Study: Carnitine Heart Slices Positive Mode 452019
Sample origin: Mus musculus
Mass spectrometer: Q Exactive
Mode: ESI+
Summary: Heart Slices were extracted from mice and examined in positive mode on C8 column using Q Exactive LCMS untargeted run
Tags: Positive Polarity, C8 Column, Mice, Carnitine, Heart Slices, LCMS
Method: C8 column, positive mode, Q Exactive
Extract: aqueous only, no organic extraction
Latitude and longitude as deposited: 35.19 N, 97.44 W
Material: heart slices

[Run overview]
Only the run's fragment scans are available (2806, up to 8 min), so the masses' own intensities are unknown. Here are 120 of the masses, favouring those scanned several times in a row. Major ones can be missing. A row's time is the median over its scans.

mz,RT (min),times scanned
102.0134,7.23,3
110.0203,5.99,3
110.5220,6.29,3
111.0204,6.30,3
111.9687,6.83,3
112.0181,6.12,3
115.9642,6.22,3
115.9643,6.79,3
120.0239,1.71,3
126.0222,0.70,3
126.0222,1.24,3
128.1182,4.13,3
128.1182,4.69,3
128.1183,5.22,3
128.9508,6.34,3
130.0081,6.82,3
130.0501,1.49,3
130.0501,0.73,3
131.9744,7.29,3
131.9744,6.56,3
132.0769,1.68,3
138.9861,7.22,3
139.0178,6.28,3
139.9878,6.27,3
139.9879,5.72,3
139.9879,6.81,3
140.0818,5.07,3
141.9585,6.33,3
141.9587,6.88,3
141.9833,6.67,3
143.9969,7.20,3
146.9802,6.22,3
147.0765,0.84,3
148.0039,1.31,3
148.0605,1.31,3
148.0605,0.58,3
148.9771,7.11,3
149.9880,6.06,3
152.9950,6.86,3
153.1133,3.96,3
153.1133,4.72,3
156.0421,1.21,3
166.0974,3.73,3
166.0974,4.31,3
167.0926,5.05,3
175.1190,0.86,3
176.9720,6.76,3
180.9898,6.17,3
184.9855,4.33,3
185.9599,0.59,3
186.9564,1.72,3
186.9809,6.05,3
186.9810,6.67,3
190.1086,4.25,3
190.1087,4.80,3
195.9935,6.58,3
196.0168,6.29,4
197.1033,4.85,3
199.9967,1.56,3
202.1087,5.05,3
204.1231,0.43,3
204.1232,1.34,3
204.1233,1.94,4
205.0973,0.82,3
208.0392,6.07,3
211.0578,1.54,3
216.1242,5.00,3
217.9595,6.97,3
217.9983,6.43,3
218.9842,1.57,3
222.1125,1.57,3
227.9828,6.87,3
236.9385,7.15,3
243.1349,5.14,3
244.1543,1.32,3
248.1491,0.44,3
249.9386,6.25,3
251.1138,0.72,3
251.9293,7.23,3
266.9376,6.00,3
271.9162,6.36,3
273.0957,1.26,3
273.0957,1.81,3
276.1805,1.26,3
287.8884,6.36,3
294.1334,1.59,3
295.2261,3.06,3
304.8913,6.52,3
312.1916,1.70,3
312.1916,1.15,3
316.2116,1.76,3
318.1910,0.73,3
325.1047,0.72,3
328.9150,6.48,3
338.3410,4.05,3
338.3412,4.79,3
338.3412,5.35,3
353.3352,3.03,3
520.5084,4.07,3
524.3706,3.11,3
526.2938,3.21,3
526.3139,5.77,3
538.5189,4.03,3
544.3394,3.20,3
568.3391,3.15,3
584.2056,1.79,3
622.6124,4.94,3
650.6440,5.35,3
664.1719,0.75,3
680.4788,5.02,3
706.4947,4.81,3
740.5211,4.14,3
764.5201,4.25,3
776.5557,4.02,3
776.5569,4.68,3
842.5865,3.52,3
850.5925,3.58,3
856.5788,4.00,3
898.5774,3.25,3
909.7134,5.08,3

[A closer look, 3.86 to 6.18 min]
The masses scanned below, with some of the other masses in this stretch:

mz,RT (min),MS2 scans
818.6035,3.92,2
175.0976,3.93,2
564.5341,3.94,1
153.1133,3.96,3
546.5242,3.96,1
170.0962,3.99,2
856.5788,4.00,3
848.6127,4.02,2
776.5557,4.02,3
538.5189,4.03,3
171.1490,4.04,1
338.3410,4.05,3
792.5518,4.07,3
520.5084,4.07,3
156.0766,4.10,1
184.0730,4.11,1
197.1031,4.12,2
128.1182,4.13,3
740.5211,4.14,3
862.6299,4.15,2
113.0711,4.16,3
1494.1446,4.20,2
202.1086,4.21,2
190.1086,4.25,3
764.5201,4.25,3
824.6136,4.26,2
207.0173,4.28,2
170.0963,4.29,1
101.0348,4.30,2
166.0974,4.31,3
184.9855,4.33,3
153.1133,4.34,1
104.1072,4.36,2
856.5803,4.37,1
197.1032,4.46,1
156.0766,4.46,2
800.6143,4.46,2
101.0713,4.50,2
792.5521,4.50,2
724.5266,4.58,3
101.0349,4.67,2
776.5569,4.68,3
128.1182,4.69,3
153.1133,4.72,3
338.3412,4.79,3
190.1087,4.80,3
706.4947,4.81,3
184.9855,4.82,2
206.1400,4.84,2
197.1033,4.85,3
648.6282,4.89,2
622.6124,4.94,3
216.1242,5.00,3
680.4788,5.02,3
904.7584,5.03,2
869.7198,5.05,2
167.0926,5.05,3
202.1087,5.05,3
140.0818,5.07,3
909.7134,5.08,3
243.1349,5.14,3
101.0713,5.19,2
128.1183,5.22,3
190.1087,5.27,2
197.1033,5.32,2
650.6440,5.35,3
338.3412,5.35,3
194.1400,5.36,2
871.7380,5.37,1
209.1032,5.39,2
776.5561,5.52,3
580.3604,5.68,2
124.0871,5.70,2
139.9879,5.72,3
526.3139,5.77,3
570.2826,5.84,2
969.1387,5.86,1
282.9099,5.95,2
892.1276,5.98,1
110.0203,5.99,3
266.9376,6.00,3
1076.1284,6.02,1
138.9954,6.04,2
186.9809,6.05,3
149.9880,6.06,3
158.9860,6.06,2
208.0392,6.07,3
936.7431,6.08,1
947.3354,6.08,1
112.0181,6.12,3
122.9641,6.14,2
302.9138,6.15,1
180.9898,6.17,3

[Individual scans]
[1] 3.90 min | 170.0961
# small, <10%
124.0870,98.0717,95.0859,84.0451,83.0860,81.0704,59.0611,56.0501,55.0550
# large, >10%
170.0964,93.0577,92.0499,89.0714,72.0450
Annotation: The ion is C12H12N+.

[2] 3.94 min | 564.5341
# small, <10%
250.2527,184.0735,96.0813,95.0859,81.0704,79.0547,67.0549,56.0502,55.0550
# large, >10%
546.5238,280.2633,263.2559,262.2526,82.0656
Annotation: Tentatively the lipid Cer 36:2;O2 (C36H69NO3, [M+H]+).
Assigned peaks:
  m/z 546.5238 C36H68NO2+ (H2O lost)
  m/z 280.2633 C18H34NO+
  m/z 262.2526 C18H32N+
  m/z 250.2527 C17H32N+
  m/z 96.0813 C6H10N+
  m/z 95.0859 C7H11+
  m/z 82.0656 C5H8N+
  m/z 81.0704 C6H9+
  m/z 79.0547 C6H7+
  m/z 67.0549 C5H7+
  m/z 56.0502 C3H6N+
  m/z 55.0550 C4H7+

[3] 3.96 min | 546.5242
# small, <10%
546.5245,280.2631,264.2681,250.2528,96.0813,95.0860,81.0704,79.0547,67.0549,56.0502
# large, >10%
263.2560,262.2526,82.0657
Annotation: Appears at about the same time as scan 2, and together they fit one molecule, C36H69NO3, as [M+H]+ there and [M+H-H2O]+ here. Tentatively the lipid Cer 36:2;O2 (C36H69NO3, [M+H-H2O]+).
Assigned peaks:
  m/z 546.5245 C36H68NO2+ (precursor)
  m/z 280.2631 C18H34NO+
  m/z 262.2526 C18H32N+
  m/z 250.2528 C17H32N+
  m/z 96.0813 C6H10N+
  m/z 95.0860 C7H11+
  m/z 82.0657 C5H8N+
  m/z 81.0704 C6H9+
  m/z 79.0547 C6H7+
  m/z 67.0549 C5H7+
  m/z 56.0502 C3H6N+

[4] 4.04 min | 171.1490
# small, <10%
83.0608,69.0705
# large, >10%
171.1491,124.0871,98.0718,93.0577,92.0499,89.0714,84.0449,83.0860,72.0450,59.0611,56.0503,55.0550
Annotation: Likely formula C9H18N2O ([M+H]+, ion C9H19N2O+).
Assigned peaks:
  m/z 171.1491 C9H19N2O+ (precursor)
  m/z 93.0577 C6H7N+•
  m/z 92.0499 C6H6N+
  m/z 89.0714 C3H9N2O+ (C6H10 lost)
  m/z 84.0449 C4H6NO+ (C5H13N lost)
  m/z 83.0860 C6H11+ (C3H8N2O lost)
  m/z 83.0608 C4H7N2+ (C5H12O lost)
  m/z 72.0450 C3H6NO+ (C6H13N lost)
  m/z 69.0705 C5H9+ (C4H10N2O lost)
  m/z 59.0611 C2H7N2+ (C7H12O lost)
  m/z 56.0503 C3H6N+ (C6H13NO lost)
  m/z 55.0550 C4H7+ (C5H12N2O lost)
Possible structures for C9H18N2O [M+H]+ (probability):
  3-Cyclohexyl-1,1-dimethylurea, CN(C)C(=O)NC1CCCCC1 (0.35)
  other (0.65)

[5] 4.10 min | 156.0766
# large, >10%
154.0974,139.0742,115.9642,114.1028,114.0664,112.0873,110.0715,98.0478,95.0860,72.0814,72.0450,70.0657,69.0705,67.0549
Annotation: Likely formula C6H9N3O2 ([M+H]+, ion C6H10N3O2+).
Assigned peaks:
  m/z 139.0742 C6H9N3O+•
  m/z 114.0664 C4H8N3O+ (C2H2O lost)
  m/z 112.0873 C5H10N3+ (CO2 lost)
  m/z 110.0715 C5H8N3+ (CH2O2 lost)
  m/z 72.0814 C4H10N+ (C2N2O2 lost)
  m/z 72.0450 C3H6NO+ (C3H4N2O lost)
  m/z 70.0657 C4H8N+ (C2H2N2O2 lost)
  m/z 69.0705 C5H9+ (CHN3O2 lost)
  m/z 67.0549 C5H7+ (CH3N3O2 lost)

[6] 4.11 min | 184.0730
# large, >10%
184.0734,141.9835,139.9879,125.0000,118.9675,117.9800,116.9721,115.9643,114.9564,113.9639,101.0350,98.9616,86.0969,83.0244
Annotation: The ion is C5H15NO4P+. Possibly formed in the source. Much of the strong signal is not assigned to this ion.

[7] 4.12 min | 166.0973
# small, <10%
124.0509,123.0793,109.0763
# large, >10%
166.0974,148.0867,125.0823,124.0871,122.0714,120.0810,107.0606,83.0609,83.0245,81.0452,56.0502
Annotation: Ion formula probably C8H12N3O+.
Assigned peaks:
  m/z 166.0974 C8H12N3O+ (precursor)
  m/z 148.0867 C8H10N3+ (H2O lost)
  m/z 124.0871 C6H10N3+ (C2H2O lost)
  m/z 124.0509 C5H6N3O+ (C3H6 lost)
  m/z 122.0714 C6H8N3+ (C2H4O lost)
  m/z 109.0763 C6H9N2+ (C2H3NO lost)
  m/z 107.0606 C6H7N2+ (C2H5NO lost)
  m/z 83.0609 C4H7N2+ (C4H5NO lost)
  m/z 83.0245 C3H3N2O+ (C5H9N lost)
  m/z 81.0452 C4H5N2+ (C4H7NO lost)
  m/z 56.0502 C3H6N+ (C5H6N2O lost)

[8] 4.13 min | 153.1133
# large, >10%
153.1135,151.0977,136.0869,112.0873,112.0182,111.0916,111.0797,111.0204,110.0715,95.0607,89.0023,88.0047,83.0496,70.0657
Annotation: Ion formula probably C7H13N4+.
Assigned peaks:
  m/z 153.1135 C7H13N4+ (precursor)
  m/z 136.0869 C7H10N3+ (NH3 lost)
  m/z 112.0873 C5H10N3+ (C2H3N lost)
  m/z 111.0916 C6H11N2+ (CH2N2 lost)
  m/z 110.0715 C5H8N3+ (C2H5N lost)
  m/z 95.0607 C5H7N2+ (C2H6N2 lost)
  m/z 70.0657 C4H8N+ (C3H5N3 lost)

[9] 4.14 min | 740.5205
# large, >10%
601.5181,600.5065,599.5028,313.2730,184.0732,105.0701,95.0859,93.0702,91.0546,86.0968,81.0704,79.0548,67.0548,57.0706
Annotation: Ion formula probably C41H75NO8P+.
Assigned peaks:
  m/z 601.5181 C39H69O4+ (C2H6NO4P lost)
  m/z 599.5028 C39H67O4+ (C2H8NO4P lost)
  m/z 105.0701 C8H9+
  m/z 95.0859 C7H11+
  m/z 93.0702 C7H9+
  m/z 91.0546 C7H7+
  m/z 86.0968 C5H12N+
  m/z 81.0704 C6H9+
  m/z 79.0548 C6H7+
  m/z 67.0548 C5H7+
  m/z 57.0706 C4H9+

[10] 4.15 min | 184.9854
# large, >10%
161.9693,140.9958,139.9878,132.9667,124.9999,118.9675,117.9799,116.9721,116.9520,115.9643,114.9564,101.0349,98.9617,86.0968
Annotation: Reads as inorganic or metal-containing ion.

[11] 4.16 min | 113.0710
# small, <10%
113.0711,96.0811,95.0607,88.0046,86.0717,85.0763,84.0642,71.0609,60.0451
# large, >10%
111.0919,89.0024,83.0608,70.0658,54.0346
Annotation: Likely formula C5H8N2O ([M+H]+, ion C5H9N2O+).
Assigned peaks:
  m/z 113.0711 C5H9N2O+ (precursor)
  m/z 95.0607 C5H7N2+ (H2O lost)
  m/z 85.0763 C4H9N2+ (CO lost)
  m/z 83.0608 C4H7N2+ (CH2O lost)
  m/z 71.0609 C3H7N2+ (C2H2O lost)
  m/z 70.0658 C4H8N+ (HNCO lost)
  m/z 60.0451 C2H6NO+ (C3H3N lost)
  m/z 54.0346 C3H4N+ (C2H5NO lost)
Possible structures for C5H8N2O [M+H]+ (probability):
  2H-pyrimidin-1-ylmethanol, OCN1C=CC=NC1 (0.05)
  3-(2-oxoethylamino)propanenitrile, N#CCCNCC=O (0.05)
  other (0.90)

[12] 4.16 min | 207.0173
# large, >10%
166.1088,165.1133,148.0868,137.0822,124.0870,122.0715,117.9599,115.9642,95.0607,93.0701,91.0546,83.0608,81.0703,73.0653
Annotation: Small ions: 95.0607 C5H7N2+, 83.0608 C4H7N2+.

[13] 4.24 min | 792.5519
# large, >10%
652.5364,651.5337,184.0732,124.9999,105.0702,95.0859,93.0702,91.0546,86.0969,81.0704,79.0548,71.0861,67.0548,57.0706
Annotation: Ion formula probably C45H79NO8P+. Likely class: Glycerophospholipids.
Assigned peaks:
  m/z 124.9999 C2H6O4P+
  m/z 105.0702 C8H9+
  m/z 95.0859 C7H11+
  m/z 93.0702 C7H9+
  m/z 91.0546 C7H7+
  m/z 86.0969 C5H12N+
  m/z 81.0704 C6H9+
  m/z 79.0548 C6H7+
  m/z 71.0861 C5H11+
  m/z 67.0548 C5H7+
  m/z 57.0706 C4H9+

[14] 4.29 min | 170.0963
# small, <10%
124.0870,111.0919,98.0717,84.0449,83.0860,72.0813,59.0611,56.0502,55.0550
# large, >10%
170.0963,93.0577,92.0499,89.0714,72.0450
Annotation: The ion is C12H12N+.

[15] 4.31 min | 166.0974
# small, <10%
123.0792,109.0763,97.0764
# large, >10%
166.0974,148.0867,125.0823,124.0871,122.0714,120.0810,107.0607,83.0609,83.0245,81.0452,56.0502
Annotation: Likely formula C8H11N3O ([M+H]+, ion C8H12N3O+).
Assigned peaks:
  m/z 166.0974 C8H12N3O+ (precursor)
  m/z 148.0867 C8H10N3+ (H2O lost)
  m/z 124.0871 C6H10N3+ (C2H2O lost)
  m/z 122.0714 C6H8N3+ (C2H4O lost)
  m/z 109.0763 C6H9N2+ (C2H3NO lost)
  m/z 107.0607 C6H7N2+ (C2H5NO lost)
  m/z 97.0764 C5H9N2+ (C3H3NO lost)
  m/z 83.0609 C4H7N2+ (C4H5NO lost)
  m/z 83.0245 C3H3N2O+ (C5H9N lost)
  m/z 81.0452 C4H5N2+ (C4H7NO lost)
  m/z 56.0502 C3H6N+ (C5H6N2O lost)
Possible structures for C8H11N3O [M+H]+ (probability):
  N-(2,5-dimethylpyrimidin-4-yl)acetamide, CC(=O)Nc1nc(C)ncc1C (in silico) (0.09)
  CC(=O)Nc1cnc(C)nc1C (in silico) (0.04)
  CC(=O)Nc1nc(C)cnc1C (in silico) (0.04)
  other (0.83)

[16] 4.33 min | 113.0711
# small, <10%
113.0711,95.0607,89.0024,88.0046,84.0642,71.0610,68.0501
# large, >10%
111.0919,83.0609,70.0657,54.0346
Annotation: Likely formula C5H8N2O ([M+H]+, ion C5H9N2O+).
Assigned peaks:
  m/z 113.0711 C5H9N2O+ (precursor)
  m/z 95.0607 C5H7N2+ (H2O lost)
  m/z 83.0609 C4H7N2+ (CH2O lost)
  m/z 71.0610 C3H7N2+ (C2H2O lost)
  m/z 70.0657 C4H8N+ (HNCO lost)
  m/z 68.0501 C4H6N+ (CH3NO lost)
  m/z 54.0346 C3H4N+ (C2H5NO lost)
Possible structures for C5H8N2O [M+H]+ (probability):
  2H-pyrimidin-1-ylmethanol, OCN1C=CC=NC1 (0.05)
  3-(2-oxoethylamino)propanenitrile, N#CCCNCC=O (0.05)
  other (0.90)

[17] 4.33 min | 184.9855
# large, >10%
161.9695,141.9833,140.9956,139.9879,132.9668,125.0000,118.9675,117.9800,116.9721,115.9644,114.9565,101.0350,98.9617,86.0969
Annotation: Reads as inorganic or metal-containing ion.

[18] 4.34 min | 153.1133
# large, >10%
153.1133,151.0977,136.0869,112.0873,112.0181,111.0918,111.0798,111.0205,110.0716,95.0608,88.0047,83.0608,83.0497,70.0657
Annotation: Ion formula probably C7H13N4+.
Assigned peaks:
  m/z 153.1133 C7H13N4+ (precursor)
  m/z 136.0869 C7H10N3+ (NH3 lost)
  m/z 112.0873 C5H10N3+ (C2H3N lost)
  m/z 111.0918 C6H11N2+ (CH2N2 lost)
  m/z 110.0716 C5H8N3+ (C2H5N lost)
  m/z 95.0608 C5H7N2+ (C2H6N2 lost)
  m/z 83.0608 C4H7N2+ (C3H6N2 lost)
  m/z 70.0657 C4H8N+ (C3H5N3 lost)

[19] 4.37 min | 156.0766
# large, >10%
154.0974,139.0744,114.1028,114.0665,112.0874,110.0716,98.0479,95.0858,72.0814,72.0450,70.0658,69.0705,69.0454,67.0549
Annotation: Likely formula C6H9N3O2 ([M+H]+, ion C6H10N3O2+).
Assigned peaks:
  m/z 139.0744 C6H9N3O+•
  m/z 114.0665 C4H8N3O+ (C2H2O lost)
  m/z 112.0874 C5H10N3+ (CO2 lost)
  m/z 110.0716 C5H8N3+ (CH2O2 lost)
  m/z 72.0814 C4H10N+ (C2N2O2 lost)
  m/z 72.0450 C3H6NO+ (C3H4N2O lost)
  m/z 70.0658 C4H8N+ (C2H2N2O2 lost)
  m/z 69.0705 C5H9+ (CHN3O2 lost)
  m/z 69.0454 C3H5N2+ (C3H5NO2 lost)
  m/z 67.0549 C5H7+ (CH3N3O2 lost)
Possible structures for C6H9N3O2 [M+H]+ (probability):
  histidine, NC(Cc1c[nH]cn1)C(=O)O (0.11)
  other (0.89)

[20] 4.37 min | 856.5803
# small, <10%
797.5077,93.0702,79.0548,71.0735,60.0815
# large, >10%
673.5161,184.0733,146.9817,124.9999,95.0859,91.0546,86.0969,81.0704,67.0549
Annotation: Ion formula probably C48H84NNaO8P+. This scan alone may not settle the call.
Assigned peaks:
  m/z 146.9817 C2H5NaO4P+
  m/z 95.0859 C7H11+
  m/z 93.0702 C7H9+
  m/z 91.0546 C7H7+
  m/z 86.0969 C5H12N+
  m/z 81.0704 C6H9+
  m/z 79.0548 C6H7+
  m/z 67.0549 C5H7+
  m/z 60.0815 C3H10N+

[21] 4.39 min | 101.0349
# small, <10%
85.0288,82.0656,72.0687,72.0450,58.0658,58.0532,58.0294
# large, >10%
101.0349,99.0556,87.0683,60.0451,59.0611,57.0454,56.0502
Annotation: Likely formula C3H4N2O2 ([M+H]+, ion C3H5N2O2+). Much of the strong signal is not assigned to this ion.

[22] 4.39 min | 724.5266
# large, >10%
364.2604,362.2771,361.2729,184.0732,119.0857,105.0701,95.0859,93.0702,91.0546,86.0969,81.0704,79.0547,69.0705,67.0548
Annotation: The ion is C41H75NO7P+.
Assigned peaks:
  m/z 364.2604 C22H36O4+•
  m/z 119.0857 C9H11+
  m/z 105.0701 C8H9+
  m/z 95.0859 C7H11+
  m/z 93.0702 C7H9+
  m/z 91.0546 C7H7+
  m/z 86.0969 C5H12N+
  m/z 81.0704 C6H9+
  m/z 79.0547 C6H7+
  m/z 69.0705 C5H9+
  m/z 67.0548 C5H7+

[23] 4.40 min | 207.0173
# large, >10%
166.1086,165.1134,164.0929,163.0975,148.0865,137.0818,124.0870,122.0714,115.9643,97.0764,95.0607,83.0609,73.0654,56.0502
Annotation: Small ions: 95.0607 C5H7N2+, 83.0609 C4H7N2+, 56.0502 C3H6N+.

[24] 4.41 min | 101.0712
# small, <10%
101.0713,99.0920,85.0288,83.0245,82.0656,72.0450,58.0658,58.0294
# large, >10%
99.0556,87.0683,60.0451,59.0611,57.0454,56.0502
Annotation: Likely formula C4H8N2O ([M+H]+, ion C4H9N2O+).
Assigned peaks:
  m/z 101.0713 C4H9N2O+ (precursor)
  m/z 72.0450 C3H6NO+ (CH3N lost)
  m/z 60.0451 C2H6NO+ (C2H3N lost)
  m/z 59.0611 C2H7N2+ (C2H2O lost)
  m/z 58.0658 C3H8N+ (HNCO lost)
  m/z 58.0294 C2H4NO+ (C2H5N lost)
  m/z 57.0454 C2H5N2+ (C2H4O lost)
  m/z 56.0502 C3H6N+ (CH3NO lost)

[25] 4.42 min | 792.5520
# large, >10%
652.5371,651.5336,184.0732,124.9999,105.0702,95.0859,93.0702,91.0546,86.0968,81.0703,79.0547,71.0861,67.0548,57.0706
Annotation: Ion formula probably C45H79NO8P+.
Assigned peaks:
  m/z 124.9999 C2H6O4P+
  m/z 105.0702 C8H9+
  m/z 95.0859 C7H11+
  m/z 93.0702 C7H9+
  m/z 91.0546 C7H7+
  m/z 86.0968 C5H12N+
  m/z 81.0703 C6H9+
  m/z 79.0547 C6H7+
  m/z 71.0861 C5H11+
  m/z 67.0548 C5H7+
  m/z 57.0706 C4H9+

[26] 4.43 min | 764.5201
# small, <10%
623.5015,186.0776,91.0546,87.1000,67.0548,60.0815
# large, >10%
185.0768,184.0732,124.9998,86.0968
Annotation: Ion formula probably C43H75NO8P+.
Assigned peaks:
  m/z 124.9998 C2H6O4P+
  m/z 91.0546 C7H7+
  m/z 86.0968 C5H12N+
  m/z 67.0548 C5H7+
  m/z 60.0815 C3H10N+

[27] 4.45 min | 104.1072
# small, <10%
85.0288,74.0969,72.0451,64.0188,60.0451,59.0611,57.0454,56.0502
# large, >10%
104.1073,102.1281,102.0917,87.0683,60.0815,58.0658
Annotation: Ion formula probably C5H14NO+. Possibly formed in the source.

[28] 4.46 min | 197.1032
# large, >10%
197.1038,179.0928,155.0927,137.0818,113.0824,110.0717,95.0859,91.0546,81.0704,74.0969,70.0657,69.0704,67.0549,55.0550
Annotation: Likely formula C8H12N4O2 ([M+H]+, ion C8H13N4O2+). This scan alone may not settle the call.
Assigned peaks:
  m/z 197.1038 C8H13N4O2+ (precursor)
  m/z 179.0928 C8H11N4O+ (H2O lost)
  m/z 155.0927 C6H11N4O+ (C2H2O lost)
  m/z 137.0818 C6H9N4+ (C2H4O2 lost)
  m/z 113.0824 C4H9N4+ (C4H4O2 lost)
  m/z 110.0717 C5H8N3+ (C3H5NO2 lost)
  m/z 81.0704 C6H9+ (C2H4N4O2 lost)
  m/z 70.0657 C4H8N+ (C4H5N3O2 lost)
  m/z 69.0704 C5H9+ (C3H4N4O2 lost)
  m/z 67.0549 C5H7+ (C3H6N4O2 lost)
  m/z 55.0550 C4H7+ (C4H6N4O2 lost)

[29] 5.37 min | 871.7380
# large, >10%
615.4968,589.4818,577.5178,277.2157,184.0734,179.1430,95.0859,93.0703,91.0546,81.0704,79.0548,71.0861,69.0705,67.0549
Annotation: Small ions: 95.0859 C7H11+, 93.0703 C7H9+, 91.0546 C7H7+, 81.0704 C6H9+, 79.0548 C6H7+, 71.0861 C5H11+, 69.0705 C5H9+, 67.0549 C5H7+.

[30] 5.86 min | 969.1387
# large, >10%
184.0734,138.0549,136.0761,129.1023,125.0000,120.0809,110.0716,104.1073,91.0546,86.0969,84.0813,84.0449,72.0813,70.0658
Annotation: Small ions: 136.0761 C8H10NO+, 120.0809 C8H10N+, 110.0716 C5H8N3+, 104.1073 C5H14NO+, 91.0546 C7H7+, 86.0969 C5H12N+, 84.0813 C5H10N+, 84.0449 C4H6NO+, 72.0813 C4H10N+, 70.0658 C4H8N+.

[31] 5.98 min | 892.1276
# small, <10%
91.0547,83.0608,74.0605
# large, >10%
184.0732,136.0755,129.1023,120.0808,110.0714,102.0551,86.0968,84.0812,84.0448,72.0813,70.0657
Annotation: Small ions: 120.0808 C8H10N+, 110.0714 C5H8N3+, 102.0551 C4H8NO2+, 91.0547 C7H7+, 86.0968 C5H12N+, 84.0812 C5H10N+, 84.0448 C4H6NO+, 83.0608 C4H7N2+, 74.0605 C3H8NO+, 72.0813 C4H10N+, 70.0657 C4H8N+.

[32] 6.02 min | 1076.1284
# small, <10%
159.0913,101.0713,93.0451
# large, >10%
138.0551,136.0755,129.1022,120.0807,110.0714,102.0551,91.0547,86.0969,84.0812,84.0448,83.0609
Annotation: Small ions: 120.0807 C8H10N+, 110.0714 C5H8N3+, 102.0551 C4H8NO2+, 101.0713 C4H9N2O+, 93.0451 C5H5N2+, 91.0547 C7H7+, 86.0969 C5H12N+, 84.0812 C5H10N+, 84.0448 C4H6NO+, 83.0609 C4H7N2+.

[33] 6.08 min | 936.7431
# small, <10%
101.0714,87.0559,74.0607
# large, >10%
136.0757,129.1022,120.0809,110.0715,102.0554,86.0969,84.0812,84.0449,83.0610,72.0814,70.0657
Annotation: Small ions: 120.0809 C8H10N+, 110.0715 C5H8N3+, 102.0554 C4H8NO2+, 101.0714 C4H9N2O+, 87.0559 C3H7N2O+, 86.0969 C5H12N+, 84.0812 C5H10N+, 84.0449 C4H6NO+, 83.0610 C4H7N2+, 74.0607 C3H8NO+, 72.0814 C4H10N+, 70.0657 C4H8N+.

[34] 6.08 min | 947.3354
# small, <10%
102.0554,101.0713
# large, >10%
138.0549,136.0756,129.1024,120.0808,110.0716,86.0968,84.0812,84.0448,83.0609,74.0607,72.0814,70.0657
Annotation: Small ions: 120.0808 C8H10N+, 110.0716 C5H8N3+, 102.0554 C4H8NO2+, 101.0713 C4H9N2O+, 86.0968 C5H12N+, 84.0812 C5H10N+, 84.0448 C4H6NO+, 83.0609 C4H7N2+, 74.0607 C3H8NO+, 72.0814 C4H10N+, 70.0657 C4H8N+.

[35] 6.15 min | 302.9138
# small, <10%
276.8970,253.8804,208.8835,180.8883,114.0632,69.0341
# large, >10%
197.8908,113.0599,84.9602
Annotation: Reads as inorganic or metal-containing ion.

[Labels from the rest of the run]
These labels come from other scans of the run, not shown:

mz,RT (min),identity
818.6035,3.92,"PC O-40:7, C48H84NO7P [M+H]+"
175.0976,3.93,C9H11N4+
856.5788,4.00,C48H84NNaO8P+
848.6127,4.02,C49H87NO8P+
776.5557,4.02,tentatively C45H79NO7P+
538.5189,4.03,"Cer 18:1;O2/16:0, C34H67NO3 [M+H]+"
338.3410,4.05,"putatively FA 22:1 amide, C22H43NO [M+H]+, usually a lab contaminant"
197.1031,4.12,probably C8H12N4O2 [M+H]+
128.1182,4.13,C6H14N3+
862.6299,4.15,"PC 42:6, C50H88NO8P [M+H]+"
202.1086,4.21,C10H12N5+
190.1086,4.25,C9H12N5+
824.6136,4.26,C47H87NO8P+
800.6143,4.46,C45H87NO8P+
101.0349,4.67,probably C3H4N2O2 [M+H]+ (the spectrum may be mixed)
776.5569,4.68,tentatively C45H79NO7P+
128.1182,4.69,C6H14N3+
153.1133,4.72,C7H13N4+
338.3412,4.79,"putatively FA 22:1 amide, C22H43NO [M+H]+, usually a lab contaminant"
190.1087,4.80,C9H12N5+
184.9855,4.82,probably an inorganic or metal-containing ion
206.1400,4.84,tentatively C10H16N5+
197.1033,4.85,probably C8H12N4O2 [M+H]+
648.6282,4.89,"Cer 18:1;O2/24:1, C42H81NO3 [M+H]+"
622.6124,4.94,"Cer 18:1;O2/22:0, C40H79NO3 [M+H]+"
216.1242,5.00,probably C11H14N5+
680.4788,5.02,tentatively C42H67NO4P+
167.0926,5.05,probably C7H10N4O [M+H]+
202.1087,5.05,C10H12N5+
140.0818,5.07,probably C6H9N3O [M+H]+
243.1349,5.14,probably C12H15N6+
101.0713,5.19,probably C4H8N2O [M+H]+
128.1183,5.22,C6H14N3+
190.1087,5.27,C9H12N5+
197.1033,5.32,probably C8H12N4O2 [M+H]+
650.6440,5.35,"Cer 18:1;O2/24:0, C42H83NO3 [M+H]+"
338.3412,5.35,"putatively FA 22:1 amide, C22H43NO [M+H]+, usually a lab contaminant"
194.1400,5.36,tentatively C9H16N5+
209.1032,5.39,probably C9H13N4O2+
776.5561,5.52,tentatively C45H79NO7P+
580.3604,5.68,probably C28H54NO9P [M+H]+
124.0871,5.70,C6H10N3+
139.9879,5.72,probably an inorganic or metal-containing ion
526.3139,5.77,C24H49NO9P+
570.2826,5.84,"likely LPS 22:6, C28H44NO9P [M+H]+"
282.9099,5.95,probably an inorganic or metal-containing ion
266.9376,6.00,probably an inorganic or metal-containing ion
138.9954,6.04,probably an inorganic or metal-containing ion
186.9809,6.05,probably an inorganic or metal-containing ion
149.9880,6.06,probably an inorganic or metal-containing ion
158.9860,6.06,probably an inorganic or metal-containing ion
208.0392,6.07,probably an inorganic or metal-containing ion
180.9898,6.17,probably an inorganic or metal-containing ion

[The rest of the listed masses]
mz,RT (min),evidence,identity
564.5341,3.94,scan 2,"tentatively Cer 36:2;O2, C36H69NO3 [M+H]+"
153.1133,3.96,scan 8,tentatively C7H13N4+
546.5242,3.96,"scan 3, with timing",probably [M+H-H2O]+ of the molecule that gives 564.5341 (tentatively Cer 36:2;O2)
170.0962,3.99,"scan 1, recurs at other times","probably C12H12N+ (perhaps background, or a peak's tail)"
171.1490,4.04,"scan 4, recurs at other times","probably C9H18N2O [M+H]+ (perhaps background, or a peak's tail)"
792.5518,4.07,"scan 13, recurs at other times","tentatively C45H79NO8P+ (perhaps background, or a peak's tail)"
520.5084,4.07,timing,probably [M+H-H2O]+ of the molecule that gives 538.5189 (Cer 18:1;O2/16:0)
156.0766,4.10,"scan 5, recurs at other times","probably C6H9N3O2 [M+H]+ (perhaps background, or a peak's tail)"
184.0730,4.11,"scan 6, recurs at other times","probably C5H15NO4P+ (the spectrum may be mixed) (perhaps background, or a peak's tail)"
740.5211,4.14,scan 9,tentatively C41H75NO8P+
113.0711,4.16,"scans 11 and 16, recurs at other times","probably C5H8N2O [M+H]+ (perhaps background, or a peak's tail)"
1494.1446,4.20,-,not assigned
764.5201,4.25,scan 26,tentatively C43H75NO8P+
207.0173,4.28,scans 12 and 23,not assigned
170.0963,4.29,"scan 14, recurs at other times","probably C12H12N+ (perhaps background, or a peak's tail)"
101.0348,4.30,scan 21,probably C3H4N2O2 [M+H]+ (the spectrum may be mixed)
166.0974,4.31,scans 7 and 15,probably C8H11N3O [M+H]+
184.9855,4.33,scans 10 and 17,probably an inorganic or metal-containing ion
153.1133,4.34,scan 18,tentatively C7H13N4+
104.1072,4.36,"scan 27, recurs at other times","tentatively C5H14NO+ (perhaps background, or a peak's tail)"
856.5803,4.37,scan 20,tentatively C48H84NNaO8P+
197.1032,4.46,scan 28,probably C8H12N4O2 [M+H]+
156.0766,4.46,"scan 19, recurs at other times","probably C6H9N3O2 [M+H]+ (perhaps background, or a peak's tail)"
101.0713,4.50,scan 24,probably C4H8N2O [M+H]+
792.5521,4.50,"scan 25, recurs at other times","tentatively C45H79NO8P+ (perhaps background, or a peak's tail)"
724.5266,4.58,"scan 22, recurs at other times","C41H75NO7P+ (perhaps background, or a peak's tail)"
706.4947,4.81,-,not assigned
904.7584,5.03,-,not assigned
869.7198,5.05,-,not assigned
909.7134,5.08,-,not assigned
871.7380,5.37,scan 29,not assigned
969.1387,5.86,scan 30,not assigned
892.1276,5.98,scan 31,not assigned
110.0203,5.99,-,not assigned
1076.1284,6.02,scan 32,not assigned
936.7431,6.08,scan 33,not assigned
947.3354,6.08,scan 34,not assigned
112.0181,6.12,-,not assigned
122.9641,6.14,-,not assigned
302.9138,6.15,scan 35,probably an inorganic or metal-containing ion

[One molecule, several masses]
- At 3.94 min, 2 masses probably come from one molecule, tentatively Cer 36:2;O2 (C36H69NO3): 564.5341 [M+H]+ and 546.5242 [M+H-H2O]+.
- At 4.03 min, 2 masses probably come from one molecule, Cer 18:1;O2/16:0 (C34H67NO3): 538.5189 [M+H]+ and 520.5084 [M+H-H2O]+.